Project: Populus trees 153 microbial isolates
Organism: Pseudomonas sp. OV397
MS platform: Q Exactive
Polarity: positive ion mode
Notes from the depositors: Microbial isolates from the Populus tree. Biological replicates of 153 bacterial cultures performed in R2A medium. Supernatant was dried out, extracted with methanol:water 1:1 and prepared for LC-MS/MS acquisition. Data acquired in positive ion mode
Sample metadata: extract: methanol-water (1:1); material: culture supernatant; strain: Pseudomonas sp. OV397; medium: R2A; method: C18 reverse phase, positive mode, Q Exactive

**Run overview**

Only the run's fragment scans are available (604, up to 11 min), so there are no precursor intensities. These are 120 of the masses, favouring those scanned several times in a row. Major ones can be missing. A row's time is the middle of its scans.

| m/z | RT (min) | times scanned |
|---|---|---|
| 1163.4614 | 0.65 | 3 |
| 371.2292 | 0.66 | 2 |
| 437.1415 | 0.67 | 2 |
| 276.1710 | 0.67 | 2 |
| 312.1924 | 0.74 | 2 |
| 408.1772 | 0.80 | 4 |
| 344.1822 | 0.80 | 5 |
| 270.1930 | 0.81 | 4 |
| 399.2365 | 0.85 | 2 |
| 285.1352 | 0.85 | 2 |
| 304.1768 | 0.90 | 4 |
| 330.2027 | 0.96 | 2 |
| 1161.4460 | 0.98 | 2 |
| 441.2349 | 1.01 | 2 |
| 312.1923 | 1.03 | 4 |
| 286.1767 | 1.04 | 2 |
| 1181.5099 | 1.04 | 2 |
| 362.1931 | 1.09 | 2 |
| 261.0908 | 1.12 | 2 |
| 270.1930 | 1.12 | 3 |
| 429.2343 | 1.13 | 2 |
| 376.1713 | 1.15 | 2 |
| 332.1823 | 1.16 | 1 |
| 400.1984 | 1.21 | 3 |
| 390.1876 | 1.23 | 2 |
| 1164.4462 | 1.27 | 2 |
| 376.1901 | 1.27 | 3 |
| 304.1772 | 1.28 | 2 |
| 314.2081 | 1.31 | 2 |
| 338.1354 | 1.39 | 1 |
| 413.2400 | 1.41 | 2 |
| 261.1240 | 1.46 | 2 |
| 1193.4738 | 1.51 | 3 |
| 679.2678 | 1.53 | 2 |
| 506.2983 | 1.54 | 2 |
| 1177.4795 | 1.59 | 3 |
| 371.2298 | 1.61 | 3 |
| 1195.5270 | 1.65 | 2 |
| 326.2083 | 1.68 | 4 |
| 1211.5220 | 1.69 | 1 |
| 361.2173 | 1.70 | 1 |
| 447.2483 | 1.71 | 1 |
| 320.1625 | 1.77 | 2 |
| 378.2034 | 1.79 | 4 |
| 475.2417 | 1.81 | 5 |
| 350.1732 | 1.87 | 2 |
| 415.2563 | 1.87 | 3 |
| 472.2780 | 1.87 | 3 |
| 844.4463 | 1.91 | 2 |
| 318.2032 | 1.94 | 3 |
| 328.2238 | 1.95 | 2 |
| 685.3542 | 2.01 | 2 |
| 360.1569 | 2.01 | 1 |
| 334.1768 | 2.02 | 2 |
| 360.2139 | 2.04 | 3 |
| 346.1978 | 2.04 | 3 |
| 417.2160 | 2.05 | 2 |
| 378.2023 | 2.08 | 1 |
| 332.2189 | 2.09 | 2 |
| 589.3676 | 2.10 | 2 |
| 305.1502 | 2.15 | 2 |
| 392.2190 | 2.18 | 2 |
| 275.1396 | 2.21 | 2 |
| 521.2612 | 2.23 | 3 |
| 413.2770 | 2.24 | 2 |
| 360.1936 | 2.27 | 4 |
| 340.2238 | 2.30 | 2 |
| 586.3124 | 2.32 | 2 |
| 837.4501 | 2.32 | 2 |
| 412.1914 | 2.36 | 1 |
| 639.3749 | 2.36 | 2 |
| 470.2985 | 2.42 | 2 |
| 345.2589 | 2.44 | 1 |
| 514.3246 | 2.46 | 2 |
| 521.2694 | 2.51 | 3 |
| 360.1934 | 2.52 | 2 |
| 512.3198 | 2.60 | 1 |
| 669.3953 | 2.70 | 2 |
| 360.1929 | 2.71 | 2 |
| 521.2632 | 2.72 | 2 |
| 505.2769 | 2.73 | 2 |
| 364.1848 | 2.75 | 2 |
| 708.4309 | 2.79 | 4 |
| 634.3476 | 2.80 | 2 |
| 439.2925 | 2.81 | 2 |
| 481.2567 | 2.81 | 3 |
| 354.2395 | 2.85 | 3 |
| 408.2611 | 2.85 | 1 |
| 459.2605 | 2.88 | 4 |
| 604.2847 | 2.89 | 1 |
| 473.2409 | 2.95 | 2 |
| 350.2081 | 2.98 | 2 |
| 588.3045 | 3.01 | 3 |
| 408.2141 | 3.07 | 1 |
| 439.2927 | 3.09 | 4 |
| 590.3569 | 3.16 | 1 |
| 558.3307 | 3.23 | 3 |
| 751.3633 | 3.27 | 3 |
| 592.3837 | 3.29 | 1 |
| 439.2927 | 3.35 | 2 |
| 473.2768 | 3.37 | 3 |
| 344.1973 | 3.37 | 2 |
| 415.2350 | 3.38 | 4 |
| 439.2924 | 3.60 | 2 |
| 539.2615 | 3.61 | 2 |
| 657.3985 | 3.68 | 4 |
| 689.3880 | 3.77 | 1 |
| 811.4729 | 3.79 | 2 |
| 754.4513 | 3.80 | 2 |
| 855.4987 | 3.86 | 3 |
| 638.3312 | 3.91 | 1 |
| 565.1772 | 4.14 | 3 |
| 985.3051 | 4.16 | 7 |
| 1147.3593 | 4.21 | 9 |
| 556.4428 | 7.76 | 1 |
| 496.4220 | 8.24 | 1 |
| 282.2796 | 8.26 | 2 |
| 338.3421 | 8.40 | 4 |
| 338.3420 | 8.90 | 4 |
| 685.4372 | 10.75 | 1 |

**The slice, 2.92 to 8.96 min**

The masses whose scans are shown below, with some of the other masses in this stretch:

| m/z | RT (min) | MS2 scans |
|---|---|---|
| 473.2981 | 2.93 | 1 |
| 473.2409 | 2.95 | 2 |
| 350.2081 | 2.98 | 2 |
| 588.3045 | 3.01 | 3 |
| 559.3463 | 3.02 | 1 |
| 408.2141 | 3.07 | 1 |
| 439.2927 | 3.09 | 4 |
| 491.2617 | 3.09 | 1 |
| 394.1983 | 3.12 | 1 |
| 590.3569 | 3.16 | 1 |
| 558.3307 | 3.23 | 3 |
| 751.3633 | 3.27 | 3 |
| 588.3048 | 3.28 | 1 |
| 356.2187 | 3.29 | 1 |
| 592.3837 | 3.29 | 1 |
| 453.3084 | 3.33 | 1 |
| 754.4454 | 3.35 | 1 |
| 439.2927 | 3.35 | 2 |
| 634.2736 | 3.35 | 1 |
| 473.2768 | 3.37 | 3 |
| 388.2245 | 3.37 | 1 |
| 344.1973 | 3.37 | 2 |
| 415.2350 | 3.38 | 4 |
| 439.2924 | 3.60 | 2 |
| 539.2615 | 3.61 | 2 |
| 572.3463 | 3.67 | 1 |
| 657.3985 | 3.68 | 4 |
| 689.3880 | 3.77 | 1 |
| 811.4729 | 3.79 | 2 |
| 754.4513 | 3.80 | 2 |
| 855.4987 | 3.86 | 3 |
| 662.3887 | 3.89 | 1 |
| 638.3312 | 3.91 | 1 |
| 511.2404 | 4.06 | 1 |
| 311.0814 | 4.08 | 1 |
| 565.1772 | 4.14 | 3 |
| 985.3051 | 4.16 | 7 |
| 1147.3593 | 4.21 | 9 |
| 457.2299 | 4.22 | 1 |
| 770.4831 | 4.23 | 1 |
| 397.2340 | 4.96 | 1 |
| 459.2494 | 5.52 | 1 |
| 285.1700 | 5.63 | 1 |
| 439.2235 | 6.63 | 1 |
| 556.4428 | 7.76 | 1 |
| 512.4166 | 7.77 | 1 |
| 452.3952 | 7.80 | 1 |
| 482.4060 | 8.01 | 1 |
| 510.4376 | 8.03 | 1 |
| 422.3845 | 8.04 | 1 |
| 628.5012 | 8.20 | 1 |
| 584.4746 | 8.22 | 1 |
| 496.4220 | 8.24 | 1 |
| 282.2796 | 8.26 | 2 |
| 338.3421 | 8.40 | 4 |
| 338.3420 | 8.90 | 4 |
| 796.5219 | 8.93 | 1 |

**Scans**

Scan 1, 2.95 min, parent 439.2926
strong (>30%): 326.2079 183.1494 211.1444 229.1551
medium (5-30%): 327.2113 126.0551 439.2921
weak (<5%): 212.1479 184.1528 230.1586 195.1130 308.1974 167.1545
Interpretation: C22H39N4O5+; most likely C22H38N4O5 as [M+H]+. No structure assigned. Estimated probability 1.00. Likely class: Polypeptides.
Candidates for C22H38N4O5 [M+H]+, with the chance of each: CC(C)CC(N)C(=O)N1CCCC1C(=O)N1CCCC1C(=O)NC(CC(C)C)C(=O)O, p=0.09; CCC(C)C(N)C(=O)N1CCCC1C(=O)N1CCCC1C(=O)NC(CC(C)C)C(=O)O (in silico), p=0.07; CCC(C)C(NC(=O)C1CCCN1C(=O)C1CCCN1C(=O)C(N)CC(C)C)C(=O)O (in silico), p=0.04; CCC(C)C(N)C(=O)N1CCCC1C(=O)N1CCCC1C(=O)NC(C(=O)O)C(C)CC (in silico), p=0.04; other, p=0.76
Annotated peaks: 126.0551: C6H8NO2+; 183.1494: C10H19N2O+; 211.1444: C11H19N2O2+; 229.1551: C11H21N2O3+; 326.2079: C16H28N3O4+ (C6H11NO lost); 439.2921: precursor

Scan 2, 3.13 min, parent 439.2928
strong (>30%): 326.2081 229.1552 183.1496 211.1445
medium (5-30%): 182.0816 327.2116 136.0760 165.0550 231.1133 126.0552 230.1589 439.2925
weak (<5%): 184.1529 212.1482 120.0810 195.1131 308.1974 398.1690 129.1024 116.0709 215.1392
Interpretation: C22H39N4O5+; most likely C22H38N4O5 as [M+H]+. No structure assigned. Estimated probability 0.99. Likely class: Polypeptides.
Candidates for C22H38N4O5 [M+H]+, with the chance of each: CC(C)CC(N)C(=O)N1CCCC1C(=O)N1CCCC1C(=O)NC(CC(C)C)C(=O)O, p=0.09; CCC(C)C(N)C(=O)N1CCCC1C(=O)N1CCCC1C(=O)NC(CC(C)C)C(=O)O (in silico), p=0.07; CCC(C)C(NC(=O)C1CCCN1C(=O)C1CCCN1C(=O)C(N)CC(C)C)C(=O)O (in silico), p=0.04; CCC(C)C(N)C(=O)N1CCCC1C(=O)N1CCCC1C(=O)NC(C(=O)O)C(C)CC (in silico), p=0.04; other, p=0.76
Annotated peaks: 126.0552: C6H8NO2+; 136.0760: C8H10NO+; 165.0550: C9H9O3+; 182.0816: C9H12NO3+; 183.1496: C10H19N2O+; 211.1445: C11H19N2O2+; 229.1552: C11H21N2O3+; 231.1133: C13H15N2O2+; 326.2081: C16H28N3O4+ (C6H11NO lost); 439.2925: precursor

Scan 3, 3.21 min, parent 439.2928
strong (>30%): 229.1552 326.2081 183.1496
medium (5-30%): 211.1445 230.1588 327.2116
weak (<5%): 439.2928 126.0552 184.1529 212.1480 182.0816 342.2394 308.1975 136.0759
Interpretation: C22H39N4O5+; most likely C22H38N4O5 as [M+H]+. No structure assigned. Estimated probability 0.99. Likely class: Polypeptides.
Candidates for C22H38N4O5 [M+H]+, with the chance of each: CC(C)CC(N)C(=O)N1CCCC1C(=O)N1CCCC1C(=O)NC(CC(C)C)C(=O)O, p=0.09; CCC(C)C(N)C(=O)N1CCCC1C(=O)N1CCCC1C(=O)NC(CC(C)C)C(=O)O (in silico), p=0.07; CCC(C)C(NC(=O)C1CCCN1C(=O)C1CCCN1C(=O)C(N)CC(C)C)C(=O)O (in silico), p=0.04; CCC(C)C(N)C(=O)N1CCCC1C(=O)N1CCCC1C(=O)NC(C(=O)O)C(C)CC (in silico), p=0.04; other, p=0.76
Annotated peaks: 183.1496: C10H19N2O+; 211.1445: C11H19N2O2+; 229.1552: C11H21N2O3+; 326.2081: C16H28N3O4+ (C6H11NO lost); 439.2928: precursor

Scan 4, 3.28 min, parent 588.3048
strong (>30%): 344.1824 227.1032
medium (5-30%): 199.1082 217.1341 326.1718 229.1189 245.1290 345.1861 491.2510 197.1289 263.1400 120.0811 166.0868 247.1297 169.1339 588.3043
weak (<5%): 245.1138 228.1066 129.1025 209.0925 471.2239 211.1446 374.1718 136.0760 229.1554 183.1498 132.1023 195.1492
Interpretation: C29H42N5O8+; most likely C29H41N5O8 as [M+H]+. No structure assigned. Estimated probability 0.99. Likely class: Polypeptides.
Annotated peaks: 166.0868: C9H12NO2+; 169.1339: C9H17N2O+; 197.1289: C10H17N2O2+; 199.1082: C9H15N2O3+; 217.1341: C13H17N2O+; 227.1032: C10H15N2O4+; 229.1189: C10H17N2O4+; 245.1138: C10H17N2O5+; 245.1290: C14H17N2O2+; 247.1297: C10H19N2O5+; 263.1400: C14H19N2O3+; 326.1718: C15H24N3O5+; 344.1824: C15H26N3O6+; 491.2510: C24H35N4O7+ (C5H7NO lost); 588.3043: precursor

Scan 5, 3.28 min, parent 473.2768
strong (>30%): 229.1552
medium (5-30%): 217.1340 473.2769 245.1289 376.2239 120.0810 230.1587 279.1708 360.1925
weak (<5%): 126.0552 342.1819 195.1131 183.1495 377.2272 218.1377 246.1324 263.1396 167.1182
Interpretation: C25H37N4O5+; most likely C25H36N4O5 as [M+H]+. No structure assigned. Estimated probability 0.99. Likely class: Polypeptides.
Candidates for C25H36N4O5 [M+H]+, with the chance of each: CCC(C)C(NC(=O)C1CCCN1C(=O)C(Cc1ccccc1)NC(=O)C1CCCN1)C(=O)O (in silico), p=0.19; CC(C)CC(NC(=O)C1CCCN1C(=O)C(Cc1ccccc1)NC(=O)C1CCCN1)C(=O)O (in silico), p=0.03; other, p=0.78
Annotated peaks: 217.1340: C13H17N2O+; 229.1552: C11H21N2O3+; 245.1289: C14H17N2O2+; 279.1708: C15H23N2O3+ (C10H14N2O2 lost); 360.1925: C19H26N3O4+ (C6H11NO lost); 376.2239: C20H30N3O4+ (C5H7NO lost); 473.2769: precursor

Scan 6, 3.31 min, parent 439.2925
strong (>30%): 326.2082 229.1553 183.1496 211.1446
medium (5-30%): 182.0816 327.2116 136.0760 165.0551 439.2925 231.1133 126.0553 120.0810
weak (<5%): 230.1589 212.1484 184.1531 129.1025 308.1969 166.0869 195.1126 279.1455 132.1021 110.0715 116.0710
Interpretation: C22H39N4O5+; most likely C22H38N4O5 as [M+H]+. No structure assigned. Estimated probability 0.99. Likely class: Polypeptides.
Candidates for C22H38N4O5 [M+H]+, with the chance of each: CC(C)CC(N)C(=O)N1CCCC1C(=O)N1CCCC1C(=O)NC(CC(C)C)C(=O)O, p=0.09; CCC(C)C(N)C(=O)N1CCCC1C(=O)N1CCCC1C(=O)NC(CC(C)C)C(=O)O (in silico), p=0.07; CCC(C)C(NC(=O)C1CCCN1C(=O)C1CCCN1C(=O)C(N)CC(C)C)C(=O)O (in silico), p=0.04; CCC(C)C(N)C(=O)N1CCCC1C(=O)N1CCCC1C(=O)NC(C(=O)O)C(C)CC (in silico), p=0.04; other, p=0.76
Annotated peaks: 126.0553: C6H8NO2+; 136.0760: C8H10NO+; 165.0551: C9H9O3+; 182.0816: C9H12NO3+; 183.1496: C10H19N2O+; 211.1446: C11H19N2O2+; 229.1553: C11H21N2O3+; 231.1133: C13H15N2O2+; 326.2082: C16H28N3O4+ (C6H11NO lost); 439.2925: precursor

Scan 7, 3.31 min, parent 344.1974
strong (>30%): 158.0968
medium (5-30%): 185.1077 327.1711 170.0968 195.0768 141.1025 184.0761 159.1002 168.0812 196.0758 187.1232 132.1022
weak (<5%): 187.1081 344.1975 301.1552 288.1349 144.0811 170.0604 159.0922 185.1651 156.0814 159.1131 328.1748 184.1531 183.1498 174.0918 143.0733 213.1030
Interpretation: C19H26N3O3+; most likely C19H25N3O3 as [M+H]+. No structure assigned. Estimated probability 1.00. Likely class: Carboxylic acids and derivatives.
Candidates for C19H25N3O3 [M+H]+, with the chance of each: CCC(C)C(NC(=O)C1Cc2c([nH]c3ccccc23)C(C)N1)C(=O)O (in silico), p=0.11; CC(C)CC(NC(=O)C1Cc2c([nH]c3ccccc23)C(C)N1)C(=O)O (in silico), p=0.03; other, p=0.86
Annotated peaks: 132.1022: C6H14NO2+; 141.1025: C7H13N2O+; 158.0968: C11H12N+ (C8H14N2O3 lost); 168.0812: C12H10N+ (C7H16N2O3 lost); 170.0968: C12H12N+ (C7H14N2O3 lost); 184.0761: C12H10NO+ (C7H16N2O2 lost); 185.1077: C12H13N2+ (C7H13NO3 lost); 187.1081: C8H15N2O3+ (C11H11N lost); 187.1232: C12H15N2+ (C7H11NO3 lost); 195.0768: C9H11N2O3+ (C10H15N lost); 196.0758: C13H10NO+ (C6H16N2O2 lost); 327.1711: C19H23N2O3+ (NH3 lost); 344.1975: precursor

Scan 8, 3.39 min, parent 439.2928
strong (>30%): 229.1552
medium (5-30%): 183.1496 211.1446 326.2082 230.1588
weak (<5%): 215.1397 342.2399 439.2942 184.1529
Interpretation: C22H39N4O5+; most likely C22H38N4O5 as [M+H]+. No structure assigned. Estimated probability 0.97. Likely class: Polypeptides.
Candidates for C22H38N4O5 [M+H]+, with the chance of each: CC(C)CC(N)C(=O)N1CCCC1C(=O)N1CCCC1C(=O)NC(CC(C)C)C(=O)O, p=0.13; CCC(C)C(N)C(=O)N1CCCC1C(=O)N1CCCC1C(=O)NC(CC(C)C)C(=O)O (in silico), p=0.06; CCC(C)C(N)C(=O)N1CCCC1C(=O)N1CCCC1C(=O)NC(C(=O)O)C(C)CC (in silico), p=0.05; CCC(C)C(NC(=O)C1CCCN1C(=O)C1CCCN1C(=O)C(N)CC(C)C)C(=O)O (in silico), p=0.04; other, p=0.72
Annotated peaks: 183.1496: C10H19N2O+; 211.1446: C11H19N2O2+; 229.1552: C11H21N2O3+; 326.2082: C16H28N3O4+ (C6H11NO lost); 439.2942: precursor

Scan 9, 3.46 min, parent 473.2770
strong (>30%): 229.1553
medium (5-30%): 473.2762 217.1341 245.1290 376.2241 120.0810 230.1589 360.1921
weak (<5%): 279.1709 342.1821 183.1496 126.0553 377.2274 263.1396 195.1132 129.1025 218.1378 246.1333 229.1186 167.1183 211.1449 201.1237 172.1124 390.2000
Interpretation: C25H37N4O5+; most likely C25H36N4O5 as [M+H]+. No structure assigned. Estimated probability 0.99. Likely class: Polypeptides.
Candidates for C25H36N4O5 [M+H]+, with the chance of each: CCC(C)C(NC(=O)C1CCCN1C(=O)C(Cc1ccccc1)NC(=O)C1CCCN1)C(=O)O (in silico), p=0.19; CC(C)CC(NC(=O)C1CCCN1C(=O)C(Cc1ccccc1)NC(=O)C1CCCN1)C(=O)O (in silico), p=0.03; other, p=0.78
Annotated peaks: 217.1341: C13H17N2O+; 229.1553: C11H21N2O3+; 245.1290: C14H17N2O2+; 279.1709: C15H23N2O3+ (C10H14N2O2 lost); 360.1921: C19H26N3O4+ (C6H11NO lost); 376.2241: C20H30N3O4+ (C5H7NO lost); 473.2762: precursor

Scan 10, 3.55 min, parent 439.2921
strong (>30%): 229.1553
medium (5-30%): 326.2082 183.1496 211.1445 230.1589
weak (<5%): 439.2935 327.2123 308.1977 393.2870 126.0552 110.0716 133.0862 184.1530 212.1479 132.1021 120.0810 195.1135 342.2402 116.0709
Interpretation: C22H39N4O5+; most likely C22H38N4O5 as [M+H]+. No structure assigned. Estimated probability 0.98. Likely class: Polypeptides.
Candidates for C22H38N4O5 [M+H]+, with the chance of each: CC(C)CC(N)C(=O)N1CCCC1C(=O)N1CCCC1C(=O)NC(CC(C)C)C(=O)O, p=0.13; CCC(C)C(N)C(=O)N1CCCC1C(=O)N1CCCC1C(=O)NC(CC(C)C)C(=O)O (in silico), p=0.06; CCC(C)C(N)C(=O)N1CCCC1C(=O)N1CCCC1C(=O)NC(C(=O)O)C(C)CC (in silico), p=0.05; CCC(C)C(NC(=O)C1CCCN1C(=O)C1CCCN1C(=O)C(N)CC(C)C)C(=O)O (in silico), p=0.04; other, p=0.72
Annotated peaks: 183.1496: C10H19N2O+; 211.1445: C11H19N2O2+; 229.1553: C11H21N2O3+; 326.2082: C16H28N3O4+ (C6H11NO lost); 439.2935: precursor

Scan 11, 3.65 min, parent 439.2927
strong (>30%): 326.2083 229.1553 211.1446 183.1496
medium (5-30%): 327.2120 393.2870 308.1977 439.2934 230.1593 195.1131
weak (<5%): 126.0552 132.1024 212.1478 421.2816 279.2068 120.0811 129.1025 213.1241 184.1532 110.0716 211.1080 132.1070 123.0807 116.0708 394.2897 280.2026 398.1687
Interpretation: C22H39N4O5+; most likely C22H38N4O5 as [M+H]+. No structure assigned. Estimated probability 0.99. Likely class: Polypeptides.
Candidates for C22H38N4O5 [M+H]+, with the chance of each: CC(C)CC(N)C(=O)N1CCCC1C(=O)N1CCCC1C(=O)NC(CC(C)C)C(=O)O, p=0.09; CCC(C)C(N)C(=O)N1CCCC1C(=O)N1CCCC1C(=O)NC(CC(C)C)C(=O)O (in silico), p=0.07; CCC(C)C(NC(=O)C1CCCN1C(=O)C1CCCN1C(=O)C(N)CC(C)C)C(=O)O (in silico), p=0.04; CCC(C)C(N)C(=O)N1CCCC1C(=O)N1CCCC1C(=O)NC(C(=O)O)C(C)CC (in silico), p=0.04; other, p=0.76
Annotated peaks: 126.0552: C6H8NO2+; 132.1024: C6H14NO2+; 183.1496: C10H19N2O+; 195.1131: C10H15N2O2+; 211.1446: C11H19N2O2+; 229.1553: C11H21N2O3+; 308.1977: C16H26N3O3+ (C6H13NO2 lost); 326.2083: C16H28N3O4+ (C6H11NO lost); 393.2870: C21H37N4O3+ (CH2O2 lost); 439.2934: precursor

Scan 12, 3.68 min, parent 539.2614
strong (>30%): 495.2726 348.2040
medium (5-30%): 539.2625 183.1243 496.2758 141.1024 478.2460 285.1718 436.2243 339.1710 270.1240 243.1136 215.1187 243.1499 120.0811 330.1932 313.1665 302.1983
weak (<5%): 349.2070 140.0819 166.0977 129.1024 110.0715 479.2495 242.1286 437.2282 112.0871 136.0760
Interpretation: C27H35N6O6+; most likely C27H34N6O6 as [M+H]+. No structure assigned. Estimated probability 0.94. Likely class: Carboxylic acids and derivatives.
Annotated peaks: 110.0715: C5H8N3+; 140.0819: C6H10N3O+; 141.1024: C7H13N2O+; 166.0977: C8H12N3O+; 183.1243: C8H15N4O+; 215.1187: C13H15N2O+; 242.1286: C14H16N3O+; 243.1136: C14H15N2O2+; 243.1499: C15H19N2O+; 270.1240: C15H16N3O2+; 285.1718: C16H21N4O+; 302.1983: C16H24N5O+; 313.1665: C17H21N4O2+; 330.1932: C17H24N5O2+; 339.1710: C20H23N2O3+; 348.2040: C17H26N5O3+ (C10H9NO3 lost); 436.2243: C25H30N3O4+ (C2H5N3O2 lost); 478.2460: C26H32N5O4+ (CH3NO2 lost); 495.2726: C26H35N6O4+ (CO2 lost); 539.2625: precursor

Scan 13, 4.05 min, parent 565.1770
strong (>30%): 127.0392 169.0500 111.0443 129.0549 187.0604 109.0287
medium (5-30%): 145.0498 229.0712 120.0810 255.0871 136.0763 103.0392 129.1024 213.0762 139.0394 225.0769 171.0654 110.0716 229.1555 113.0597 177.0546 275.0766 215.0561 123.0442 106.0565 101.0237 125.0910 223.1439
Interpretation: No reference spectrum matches. No confident formula. Low-mass fragments fit 171.0654 C8H11O4+, 145.0498 C6H9O4+, 139.0394 C7H7O3+, 136.0763 C8H10NO+, 129.0549 C6H9O3+, 127.0392 C6H7O3+, 123.0442 C7H7O2+, 113.0597 C6H9O2+, 111.0443 C6H7O2+, 110.0716 C5H8N3+, 109.0287 C6H5O2+, 103.0392 C4H7O3+, 101.0237 C4H5O3+.

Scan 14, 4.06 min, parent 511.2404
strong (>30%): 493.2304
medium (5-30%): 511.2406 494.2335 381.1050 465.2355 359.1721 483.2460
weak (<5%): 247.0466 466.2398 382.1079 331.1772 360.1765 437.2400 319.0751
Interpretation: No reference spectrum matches. Candidate ion formulas, none certain: C23H35N4O9+, score 0.58. The first would be C23H34N4O9 as [M+H]+. Under C23H35N4O9+: assigned ions: 493.2304 C23H33N4O8+, 483.2460 C22H35N4O8+, 465.2355 C22H33N4O7+, 381.1050 C15H17N4O8+, 359.1721 C18H23N4O4+. Neutral losses: H2O to 493.2304, CH2O2 to 465.2355.

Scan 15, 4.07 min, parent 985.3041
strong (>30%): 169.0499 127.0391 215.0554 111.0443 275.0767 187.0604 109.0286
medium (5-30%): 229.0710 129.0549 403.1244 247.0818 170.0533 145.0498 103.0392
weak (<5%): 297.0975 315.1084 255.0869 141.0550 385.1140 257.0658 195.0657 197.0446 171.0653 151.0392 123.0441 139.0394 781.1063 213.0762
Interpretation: Ion formula probably C40H57O28+. Estimated probability 0.56.
Annotated peaks: 103.0392: C4H7O3+; 109.0286: C6H5O2+; 111.0443: C6H7O2+; 127.0391: C6H7O3+; 129.0549: C6H9O3+; 145.0498: C6H9O4+; 169.0499: C8H9O4+; 187.0604: C8H11O5+; 215.0554: C9H11O6+; 229.0710: C10H13O6+; 247.0818: C10H15O7+; 275.0767: C11H15O8+; 297.0975: C14H17O7+; 315.1084: C14H19O8+; 403.1244: C17H23O11+

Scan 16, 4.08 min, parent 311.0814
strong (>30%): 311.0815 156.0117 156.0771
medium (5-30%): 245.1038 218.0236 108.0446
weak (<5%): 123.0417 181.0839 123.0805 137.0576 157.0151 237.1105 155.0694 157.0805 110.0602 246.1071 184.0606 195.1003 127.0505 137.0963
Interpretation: Putatively Sulfadimethoxine (C12H14N4O4S, [M+H]+): c1(N)ccc(S(=O)(=O)Nc2cc(OC)nc(OC)n2)cc1. Class: Benzenoids / Benzene and substituted derivatives.
Annotated peaks: 108.0446: C6H6NO+; 156.0117: C6H6NO2S+ (C6H9N3O2 lost); 156.0771: C6H10N3O2+ (C6H5NO2S lost); 218.0236: C6H8N3O4S+ (C6H7N lost); 245.1038: C12H13N4O2+ (H2O2S lost); 311.0815: precursor

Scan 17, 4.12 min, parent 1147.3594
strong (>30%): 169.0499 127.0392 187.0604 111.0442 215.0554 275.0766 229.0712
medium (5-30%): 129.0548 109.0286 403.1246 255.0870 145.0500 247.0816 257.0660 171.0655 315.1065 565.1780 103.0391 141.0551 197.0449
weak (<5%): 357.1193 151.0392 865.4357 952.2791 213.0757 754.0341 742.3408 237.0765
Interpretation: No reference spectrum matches. No confident formula. Low-mass fragments fit 171.0655 C8H11O4+, 169.0499 C8H9O4+, 145.0500 C6H9O4+, 141.0551 C7H9O3+, 129.0548 C6H9O3+, 127.0392 C6H7O3+, 111.0442 C6H7O2+, 109.0286 C6H5O2+, 103.0391 C4H7O3+.

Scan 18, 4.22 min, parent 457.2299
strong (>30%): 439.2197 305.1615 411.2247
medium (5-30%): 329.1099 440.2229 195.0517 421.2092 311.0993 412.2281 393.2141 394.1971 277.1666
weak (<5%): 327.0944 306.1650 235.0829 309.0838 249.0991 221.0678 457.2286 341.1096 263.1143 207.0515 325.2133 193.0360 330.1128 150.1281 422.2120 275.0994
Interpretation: C20H33N4O8+; most likely C20H32N4O8 as [M+H]+. No structure assigned. Estimated probability 0.97. Likely class: Pteridines and derivatives.
Annotated peaks: 195.0517: C7H7N4O3+; 277.1666: C14H21N4O2+ (C6H12O6 lost); 305.1615: C15H21N4O3+ (C5H12O5 lost); 311.0993: C12H15N4O6+ (C8H18O2 lost); 327.0944: C12H15N4O7+ (C8H18O lost); 329.1099: C12H17N4O7+ (C8H16O lost); 393.2141: C19H29N4O5+ (CH2O2 + H2O lost); 394.1971: C19H28N3O6+ (CH5NO2 lost); 411.2247: C19H31N4O6+ (CH2O2 lost); 421.2092: C20H29N4O6+ (2 H2O lost); 439.2197: C20H31N4O7+ (H2O lost); 457.2286: precursor

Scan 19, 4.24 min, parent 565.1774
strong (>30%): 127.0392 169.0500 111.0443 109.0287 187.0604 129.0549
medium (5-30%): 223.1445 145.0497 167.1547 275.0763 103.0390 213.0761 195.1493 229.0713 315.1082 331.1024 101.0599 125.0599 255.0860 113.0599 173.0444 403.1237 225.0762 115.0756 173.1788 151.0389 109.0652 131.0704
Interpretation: Composition C23H33O16+; not identified further. Estimated probability 0.94.
Annotated peaks: 101.0599: C5H9O2+; 103.0390: C4H7O3+; 109.0287: C6H5O2+; 109.0652: C7H9O+; 111.0443: C6H7O2+; 113.0599: C6H9O2+; 115.0756: C6H11O2+; 125.0599: C7H9O2+; 127.0392: C6H7O3+; 129.0549: C6H9O3+; 131.0704: C6H11O3+; 145.0497: C6H9O4+; 151.0389: C8H7O3+; 169.0500: C8H9O4+; 173.0444: C7H9O5+; 187.0604: C8H11O5+; 213.0761: C10H13O5+; 225.0762: C11H13O5+; 229.0713: C10H13O6+; 255.0860: C12H15O6+; 275.0763: C11H15O8+; 315.1082: C14H19O8+; 331.1024: C14H19O9+; 403.1237: C17H23O11+ (C6H10O5 lost)

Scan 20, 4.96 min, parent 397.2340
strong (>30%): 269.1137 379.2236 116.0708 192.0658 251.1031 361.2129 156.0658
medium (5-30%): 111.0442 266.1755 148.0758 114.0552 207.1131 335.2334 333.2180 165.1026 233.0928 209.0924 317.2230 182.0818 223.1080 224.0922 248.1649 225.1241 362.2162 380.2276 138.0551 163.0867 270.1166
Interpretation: C20H33N2O6+; most likely C20H32N2O6 as [M+H]+. No structure assigned. Estimated probability 0.85.
Annotated peaks: 111.0442: C6H7O2+; 114.0552: C5H8NO2+; 116.0708: C5H10NO2+; 138.0551: C7H8NO2+; 148.0758: C9H10NO+; 156.0658: C7H10NO3+; 163.0867: C9H11N2O+; 165.1026: C9H13N2O+; 182.0818: C9H12NO3+; 192.0658: C10H10NO3+; 207.1131: C11H15N2O2+ (C9H18O4 lost); 209.0924: C10H13N2O3+ (C10H20O3 lost); 223.1080: C11H15N2O3+ (C9H18O3 lost); 224.0922: C11H14NO4+ (C9H19NO2 lost); 225.1241: C11H17N2O3+ (C9H16O3 lost); 248.1649: C15H22NO2+ (C5H11NO4 lost); 251.1031: C12H15N2O4+ (C8H18O2 lost); 266.1755: C15H24NO3+ (C5H9NO3 lost); 269.1137: C12H17N2O5+ (C8H16O lost); 317.2230: C19H29N2O2+ (CH4O4 lost); 333.2180: C19H29N2O3+ (CH2O2 + H2O lost); 335.2334: C19H31N2O3+ (CH2O3 lost); 361.2129: C20H29N2O4+ (2 H2O lost); 379.2236: C20H31N2O5+ (H2O lost)

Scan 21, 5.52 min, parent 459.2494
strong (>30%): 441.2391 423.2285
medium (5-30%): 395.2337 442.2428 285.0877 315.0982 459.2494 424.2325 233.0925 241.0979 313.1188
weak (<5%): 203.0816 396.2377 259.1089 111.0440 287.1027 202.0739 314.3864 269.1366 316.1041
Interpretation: C25H35N2O6+; most likely C25H34N2O6 as [M+H]+. No structure assigned. Estimated probability 0.76.
Annotated peaks: 233.0925: C12H13N2O3+; 241.0979: C14H13N2O2+; 285.0877: C15H13N2O4+ (C10H22O2 lost); 313.1188: C17H17N2O4+ (C8H18O2 lost); 315.0982: C16H15N2O5+ (C9H20O lost); 395.2337: C24H31N2O3+ (CH2O2 + H2O lost); 423.2285: C25H31N2O4+ (2 H2O lost); 441.2391: C25H33N2O5+ (H2O lost); 459.2494: precursor

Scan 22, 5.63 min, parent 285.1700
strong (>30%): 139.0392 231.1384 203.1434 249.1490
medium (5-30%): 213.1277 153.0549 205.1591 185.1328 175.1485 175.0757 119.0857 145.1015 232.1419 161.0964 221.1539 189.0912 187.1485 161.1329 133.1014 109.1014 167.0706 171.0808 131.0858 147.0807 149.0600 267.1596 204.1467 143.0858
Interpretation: Composition C15H25O5+; not identified further. Estimated probability 1.00.
Annotated peaks: 109.1014: C8H13+ (C7H12O5 lost); 119.0857: C9H11+ (C6H14O5 lost); 131.0858: C10H11+; 133.1014: C10H13+ (C5H12O5 lost); 139.0392: C7H7O3+ (C8H18O2 lost); 143.0858: C11H11+; 145.1015: C11H13+; 147.0807: C10H11O+; 149.0600: C9H9O2+; 153.0549: C8H9O3+ (C7H16O2 lost); 161.1329: C12H17+ (C3H8O5 lost); 167.0706: C9H11O3+ (C6H14O2 lost); 171.0808: C12H11O+; 175.1485: C13H19+ (C2H6O5 lost); 185.1328: C14H17+; 187.1485: C14H19+; 189.0912: C12H13O2+; 203.1434: C14H19O+; 205.1591: C14H21O+ (CH4O4 lost); 213.1277: C15H17O+; 221.1539: C14H21O2+ (CH2O2 + H2O lost); 231.1384: C15H19O2+ (3 H2O lost); 249.1490: C15H21O3+ (2 H2O lost); 267.1596: C15H23O4+ (H2O lost)

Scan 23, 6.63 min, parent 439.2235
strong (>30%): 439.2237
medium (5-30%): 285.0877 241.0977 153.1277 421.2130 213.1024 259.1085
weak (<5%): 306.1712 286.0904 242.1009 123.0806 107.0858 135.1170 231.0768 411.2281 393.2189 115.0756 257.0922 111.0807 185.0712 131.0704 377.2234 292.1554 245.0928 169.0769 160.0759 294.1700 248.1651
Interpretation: C25H31N2O5+; most likely C25H30N2O5 as [M+H]+. No structure assigned. Estimated probability 0.71.
Annotated peaks: 107.0858: C8H11+; 111.0807: C7H11O+; 115.0756: C6H11O2+; 123.0806: C8H11O+; 131.0704: C6H11O3+; 135.1170: C10H15+; 153.1277: C10H17O+; 160.0759: C10H10NO+; 169.0769: C11H9N2+; 185.0712: C11H9N2O+; 213.1024: C13H13N2O+; 231.0768: C12H11N2O3+; 241.0977: C14H13N2O2+ (C11H18O3 lost); 245.0928: C13H13N2O3+ (C12H18O2 lost); 248.1651: C15H22NO2+ (C10H9NO3 lost); 257.0922: C14H13N2O3+ (C11H18O2 lost); 259.1085: C14H15N2O3+ (C11H16O2 lost); 285.0877: C15H13N2O4+ (C10H18O lost); 292.1554: C16H22NO4+ (C9H9NO lost); 294.1700: C16H24NO4+ (C9H7NO lost); 306.1712: C17H24NO4+ (C8H7NO lost); 377.2234: C24H29N2O2+ (CH2O3 lost); 393.2189: C24H29N2O3+ (CH2O2 lost); 411.2281: C24H31N2O4+ (CO lost); 421.2130: C25H29N2O4+ (H2O lost); 439.2237: precursor

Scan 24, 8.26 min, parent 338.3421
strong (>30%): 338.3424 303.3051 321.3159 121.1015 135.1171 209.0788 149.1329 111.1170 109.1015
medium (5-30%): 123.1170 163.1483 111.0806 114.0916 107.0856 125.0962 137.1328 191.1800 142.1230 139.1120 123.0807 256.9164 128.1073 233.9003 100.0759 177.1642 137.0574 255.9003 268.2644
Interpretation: Level 3: C22H43NO | [M+H]+ | FA 22:1 amide or isomer. Double-bond position and branching are not determined. Class: fatty acid amide.
Annotated peaks: 100.0759: C5H10NO+; 107.0856: C8H11+; 109.1015: C8H13+; 111.1170: C8H15+; 114.0916: C6H12NO+; 121.1015: C9H13+; 123.1170: C9H15+; 125.0962: C8H13O+; 128.1073: C7H14NO+; 135.1171: C10H15+; 137.1328: C10H17+; 139.1120: C9H15O+ (C13H29N lost); 142.1230: C8H16NO+ (C14H28 lost); 149.1329: C11H17+; 163.1483: C12H19+; 177.1642: C13H21+; 303.3051: C22H39+ (H2O + NH3 lost); 321.3159: C22H41O+ (NH3 lost); 338.3424: precursor

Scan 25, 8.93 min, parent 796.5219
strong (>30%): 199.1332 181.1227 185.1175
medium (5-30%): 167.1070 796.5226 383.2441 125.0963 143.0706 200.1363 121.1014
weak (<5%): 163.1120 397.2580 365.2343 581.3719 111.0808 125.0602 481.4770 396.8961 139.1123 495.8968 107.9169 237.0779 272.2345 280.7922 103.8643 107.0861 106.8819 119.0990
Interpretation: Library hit: Trinactin; C43H70O12; [M+NH4]+; CCC1CC2CCC(O2)C(C)C(=O)OC(CC)CC2CCC(O2)C(C)C(=O)OC(CC)CC2CCC(O2)C(C)C(=O)OC(C)CC2CCC(O2)C(C)C(=O)O1. Compound class: Phenylpropanoids and polyketides > Macrolides and analogues.
Annotated peaks: 107.0861: C8H11+; 111.0808: C7H11O+; 121.1014: C9H13+; 125.0963: C8H13O+; 143.0706: C7H11O3+; 163.1120: C11H15O+; 167.1070: C10H15O2+; 181.1227: C11H17O2+; 185.1175: C10H17O3+; 199.1332: C11H19O3+; 383.2441: C21H35O6+; 397.2580: C22H37O6+; 796.5226: precursor

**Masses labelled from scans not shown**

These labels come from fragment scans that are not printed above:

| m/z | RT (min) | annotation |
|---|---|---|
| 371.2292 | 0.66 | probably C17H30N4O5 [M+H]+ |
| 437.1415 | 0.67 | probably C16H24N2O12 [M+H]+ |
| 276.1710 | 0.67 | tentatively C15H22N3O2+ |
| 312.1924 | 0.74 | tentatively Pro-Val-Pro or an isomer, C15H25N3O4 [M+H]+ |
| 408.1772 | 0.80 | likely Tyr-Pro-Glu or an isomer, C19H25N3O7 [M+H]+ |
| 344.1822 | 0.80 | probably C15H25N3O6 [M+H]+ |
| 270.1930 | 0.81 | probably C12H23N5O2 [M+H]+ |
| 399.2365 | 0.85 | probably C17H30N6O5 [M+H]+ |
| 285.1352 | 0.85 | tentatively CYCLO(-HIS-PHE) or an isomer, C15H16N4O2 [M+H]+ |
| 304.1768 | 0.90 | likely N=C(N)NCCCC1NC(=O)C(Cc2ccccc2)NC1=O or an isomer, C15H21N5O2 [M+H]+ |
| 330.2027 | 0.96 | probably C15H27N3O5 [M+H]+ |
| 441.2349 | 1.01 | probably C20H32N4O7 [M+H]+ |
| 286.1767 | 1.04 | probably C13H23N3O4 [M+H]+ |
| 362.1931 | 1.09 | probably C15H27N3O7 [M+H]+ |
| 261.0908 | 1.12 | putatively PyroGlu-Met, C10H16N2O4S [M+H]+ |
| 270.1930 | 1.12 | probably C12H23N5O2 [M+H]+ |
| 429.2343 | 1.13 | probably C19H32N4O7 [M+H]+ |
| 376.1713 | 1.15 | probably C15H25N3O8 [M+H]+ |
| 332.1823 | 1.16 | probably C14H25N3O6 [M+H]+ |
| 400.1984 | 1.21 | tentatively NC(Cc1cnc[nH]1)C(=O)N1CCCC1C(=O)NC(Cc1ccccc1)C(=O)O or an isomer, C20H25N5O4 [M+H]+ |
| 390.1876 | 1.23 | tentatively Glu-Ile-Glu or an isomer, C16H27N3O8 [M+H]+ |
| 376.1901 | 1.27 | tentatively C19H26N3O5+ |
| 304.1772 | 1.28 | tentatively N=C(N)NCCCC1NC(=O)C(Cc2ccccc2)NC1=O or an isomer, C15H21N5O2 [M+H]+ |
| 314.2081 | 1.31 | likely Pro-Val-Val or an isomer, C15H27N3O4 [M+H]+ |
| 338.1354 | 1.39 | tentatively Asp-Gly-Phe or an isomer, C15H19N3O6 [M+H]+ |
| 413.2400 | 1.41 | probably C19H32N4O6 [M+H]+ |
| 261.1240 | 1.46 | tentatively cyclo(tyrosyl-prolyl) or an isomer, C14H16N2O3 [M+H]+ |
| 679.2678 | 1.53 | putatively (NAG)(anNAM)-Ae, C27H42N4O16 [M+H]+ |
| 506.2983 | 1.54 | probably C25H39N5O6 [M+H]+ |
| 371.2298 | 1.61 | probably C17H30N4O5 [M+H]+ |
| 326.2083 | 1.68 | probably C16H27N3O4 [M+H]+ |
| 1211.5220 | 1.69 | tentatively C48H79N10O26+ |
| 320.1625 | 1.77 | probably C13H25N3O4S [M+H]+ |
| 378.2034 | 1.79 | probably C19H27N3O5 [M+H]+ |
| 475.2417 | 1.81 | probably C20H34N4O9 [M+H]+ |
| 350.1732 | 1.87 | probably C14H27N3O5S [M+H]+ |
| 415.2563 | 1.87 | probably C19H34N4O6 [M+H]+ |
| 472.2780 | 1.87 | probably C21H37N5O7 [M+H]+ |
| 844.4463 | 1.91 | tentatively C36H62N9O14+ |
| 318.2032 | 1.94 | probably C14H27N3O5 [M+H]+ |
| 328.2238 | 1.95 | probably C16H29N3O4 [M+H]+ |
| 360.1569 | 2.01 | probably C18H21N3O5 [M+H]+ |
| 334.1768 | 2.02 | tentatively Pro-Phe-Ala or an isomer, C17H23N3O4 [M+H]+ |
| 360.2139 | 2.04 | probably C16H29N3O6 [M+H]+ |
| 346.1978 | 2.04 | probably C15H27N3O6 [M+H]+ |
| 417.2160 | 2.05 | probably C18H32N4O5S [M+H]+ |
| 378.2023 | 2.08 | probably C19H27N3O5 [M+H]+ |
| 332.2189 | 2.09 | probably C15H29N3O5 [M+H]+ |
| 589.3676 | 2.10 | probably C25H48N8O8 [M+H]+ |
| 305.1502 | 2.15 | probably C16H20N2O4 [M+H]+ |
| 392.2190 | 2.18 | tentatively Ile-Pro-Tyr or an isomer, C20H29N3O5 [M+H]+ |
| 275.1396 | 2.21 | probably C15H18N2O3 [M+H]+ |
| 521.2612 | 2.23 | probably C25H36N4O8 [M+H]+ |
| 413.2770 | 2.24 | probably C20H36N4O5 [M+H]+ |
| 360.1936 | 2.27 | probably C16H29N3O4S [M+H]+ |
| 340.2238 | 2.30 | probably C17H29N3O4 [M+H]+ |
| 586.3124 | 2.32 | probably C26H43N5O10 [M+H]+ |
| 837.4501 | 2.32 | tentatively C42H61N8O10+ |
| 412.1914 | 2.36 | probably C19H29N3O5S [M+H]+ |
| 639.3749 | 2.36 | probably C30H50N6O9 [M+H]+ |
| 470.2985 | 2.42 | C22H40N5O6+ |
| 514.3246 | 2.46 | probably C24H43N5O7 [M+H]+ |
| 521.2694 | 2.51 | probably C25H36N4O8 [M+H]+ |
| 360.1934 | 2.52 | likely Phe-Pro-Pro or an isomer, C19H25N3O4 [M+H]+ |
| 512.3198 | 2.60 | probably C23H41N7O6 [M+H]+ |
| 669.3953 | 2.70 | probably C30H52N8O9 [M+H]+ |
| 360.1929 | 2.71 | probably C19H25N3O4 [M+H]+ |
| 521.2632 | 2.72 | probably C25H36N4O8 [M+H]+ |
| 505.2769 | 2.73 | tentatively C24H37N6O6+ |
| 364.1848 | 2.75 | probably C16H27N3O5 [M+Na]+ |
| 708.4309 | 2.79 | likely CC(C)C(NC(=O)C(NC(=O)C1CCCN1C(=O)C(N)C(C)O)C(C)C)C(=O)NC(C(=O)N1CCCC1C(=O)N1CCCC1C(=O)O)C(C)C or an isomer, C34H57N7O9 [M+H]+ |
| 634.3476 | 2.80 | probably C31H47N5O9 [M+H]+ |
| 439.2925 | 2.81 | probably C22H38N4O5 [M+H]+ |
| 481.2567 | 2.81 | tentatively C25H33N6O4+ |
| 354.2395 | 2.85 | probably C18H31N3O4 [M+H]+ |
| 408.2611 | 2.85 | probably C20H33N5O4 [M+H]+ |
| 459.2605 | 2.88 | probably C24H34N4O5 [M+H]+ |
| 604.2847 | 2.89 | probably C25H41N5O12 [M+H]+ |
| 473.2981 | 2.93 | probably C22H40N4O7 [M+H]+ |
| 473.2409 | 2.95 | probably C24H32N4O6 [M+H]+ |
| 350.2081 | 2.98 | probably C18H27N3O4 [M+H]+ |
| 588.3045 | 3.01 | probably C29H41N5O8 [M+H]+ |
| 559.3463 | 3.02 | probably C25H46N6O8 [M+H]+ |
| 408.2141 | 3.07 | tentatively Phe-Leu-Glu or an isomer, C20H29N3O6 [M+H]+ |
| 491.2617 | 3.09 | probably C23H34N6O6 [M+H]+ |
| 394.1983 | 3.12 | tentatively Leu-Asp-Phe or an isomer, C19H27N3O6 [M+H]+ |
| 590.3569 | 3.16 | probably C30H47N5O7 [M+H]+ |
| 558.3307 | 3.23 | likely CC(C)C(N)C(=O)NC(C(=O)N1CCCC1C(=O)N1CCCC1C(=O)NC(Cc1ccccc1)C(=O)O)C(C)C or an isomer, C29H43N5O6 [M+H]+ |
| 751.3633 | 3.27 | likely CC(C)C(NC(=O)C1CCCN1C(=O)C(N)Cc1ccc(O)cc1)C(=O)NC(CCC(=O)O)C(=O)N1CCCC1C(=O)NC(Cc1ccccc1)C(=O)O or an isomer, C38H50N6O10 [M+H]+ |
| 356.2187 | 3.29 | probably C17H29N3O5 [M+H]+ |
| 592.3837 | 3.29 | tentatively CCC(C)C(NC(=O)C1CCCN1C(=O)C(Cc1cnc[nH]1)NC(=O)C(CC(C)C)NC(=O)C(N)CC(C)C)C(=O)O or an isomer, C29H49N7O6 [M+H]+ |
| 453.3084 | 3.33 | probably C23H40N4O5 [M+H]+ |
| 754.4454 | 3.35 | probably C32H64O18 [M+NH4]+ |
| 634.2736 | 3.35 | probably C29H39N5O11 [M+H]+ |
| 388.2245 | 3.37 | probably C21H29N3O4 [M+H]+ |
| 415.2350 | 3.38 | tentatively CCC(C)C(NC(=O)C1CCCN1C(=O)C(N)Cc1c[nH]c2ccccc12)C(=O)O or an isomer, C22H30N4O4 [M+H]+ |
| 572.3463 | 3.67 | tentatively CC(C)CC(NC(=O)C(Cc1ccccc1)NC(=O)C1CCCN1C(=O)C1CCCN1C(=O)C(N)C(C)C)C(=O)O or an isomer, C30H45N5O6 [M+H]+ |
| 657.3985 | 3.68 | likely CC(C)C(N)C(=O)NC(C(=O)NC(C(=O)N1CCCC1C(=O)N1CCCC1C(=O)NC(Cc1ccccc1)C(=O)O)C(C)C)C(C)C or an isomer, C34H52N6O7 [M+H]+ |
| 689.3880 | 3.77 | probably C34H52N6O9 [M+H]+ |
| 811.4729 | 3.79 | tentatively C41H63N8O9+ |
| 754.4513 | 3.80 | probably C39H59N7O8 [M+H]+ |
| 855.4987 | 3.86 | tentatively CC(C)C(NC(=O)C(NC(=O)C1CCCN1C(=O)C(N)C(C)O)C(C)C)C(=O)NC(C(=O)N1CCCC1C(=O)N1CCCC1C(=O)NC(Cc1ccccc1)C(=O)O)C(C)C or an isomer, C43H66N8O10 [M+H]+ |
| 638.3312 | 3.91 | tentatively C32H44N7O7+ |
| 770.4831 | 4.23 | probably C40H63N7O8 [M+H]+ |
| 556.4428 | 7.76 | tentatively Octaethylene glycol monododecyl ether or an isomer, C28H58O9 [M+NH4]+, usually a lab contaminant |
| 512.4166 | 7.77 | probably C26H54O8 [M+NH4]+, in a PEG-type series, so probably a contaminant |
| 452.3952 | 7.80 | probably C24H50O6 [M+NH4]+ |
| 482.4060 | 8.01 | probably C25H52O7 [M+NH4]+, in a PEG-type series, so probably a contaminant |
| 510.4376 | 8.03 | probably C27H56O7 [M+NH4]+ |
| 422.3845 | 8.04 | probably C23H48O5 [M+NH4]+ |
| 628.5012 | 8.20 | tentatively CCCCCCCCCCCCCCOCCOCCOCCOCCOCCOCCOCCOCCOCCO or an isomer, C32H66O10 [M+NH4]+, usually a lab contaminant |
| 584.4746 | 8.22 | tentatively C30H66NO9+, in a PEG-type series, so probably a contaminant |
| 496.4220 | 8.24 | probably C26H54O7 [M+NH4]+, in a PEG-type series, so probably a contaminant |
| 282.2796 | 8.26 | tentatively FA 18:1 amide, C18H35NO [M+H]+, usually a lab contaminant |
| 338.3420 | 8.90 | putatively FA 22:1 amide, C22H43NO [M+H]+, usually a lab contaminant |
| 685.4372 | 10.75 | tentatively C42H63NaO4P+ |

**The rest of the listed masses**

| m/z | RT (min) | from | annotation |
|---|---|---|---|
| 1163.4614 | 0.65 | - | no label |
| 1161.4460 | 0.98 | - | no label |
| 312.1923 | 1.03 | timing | probably [M+H-H2O]+ of the molecule that gives 330.2027 (C15H27N3O5) |
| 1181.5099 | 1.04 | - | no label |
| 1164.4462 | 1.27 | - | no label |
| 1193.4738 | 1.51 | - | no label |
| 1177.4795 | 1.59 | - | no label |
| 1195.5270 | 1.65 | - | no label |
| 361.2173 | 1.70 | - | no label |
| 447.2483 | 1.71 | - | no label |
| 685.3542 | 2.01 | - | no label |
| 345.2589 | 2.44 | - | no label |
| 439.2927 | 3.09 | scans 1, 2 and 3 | probably C22H38N4O5 [M+H]+ |
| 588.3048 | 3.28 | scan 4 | probably C29H41N5O8 [M+H]+ |
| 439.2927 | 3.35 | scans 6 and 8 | probably C22H38N4O5 [M+H]+ |
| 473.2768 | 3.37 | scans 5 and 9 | probably C25H36N4O5 [M+H]+ |
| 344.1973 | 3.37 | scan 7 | probably C19H25N3O3 [M+H]+ |
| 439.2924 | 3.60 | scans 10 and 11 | probably C22H38N4O5 [M+H]+ |
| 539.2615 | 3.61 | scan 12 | probably C27H34N6O6 [M+H]+ |
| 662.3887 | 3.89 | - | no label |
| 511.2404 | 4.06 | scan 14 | no label |
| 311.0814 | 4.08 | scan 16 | putatively Sulfadimethoxine, C12H14N4O4S [M+H]+, often an added standard |
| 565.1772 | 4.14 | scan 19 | C23H33O16+ |
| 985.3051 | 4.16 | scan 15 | tentatively C40H57O28+ |
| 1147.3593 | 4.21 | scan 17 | no label |
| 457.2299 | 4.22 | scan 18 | probably C20H32N4O8 [M+H]+ |
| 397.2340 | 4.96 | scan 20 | probably C20H32N2O6 [M+H]+ |
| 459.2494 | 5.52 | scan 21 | probably C25H34N2O6 [M+H]+ |
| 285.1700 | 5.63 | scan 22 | C15H25O5+ |
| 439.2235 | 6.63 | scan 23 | probably C25H30N2O5 [M+H]+ |
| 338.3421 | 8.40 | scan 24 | tentatively FA 22:1 amide or an isomer, C22H43NO [M+H]+, usually a lab contaminant |
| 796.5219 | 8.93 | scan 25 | putatively Trinactin, C43H70O12 [M+NH4]+ |

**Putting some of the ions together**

- At 0.96 min, 2 masses probably come from one molecule, C15H27N3O5: 330.2027 [M+H]+ and 312.1923 [M+H-H2O]+.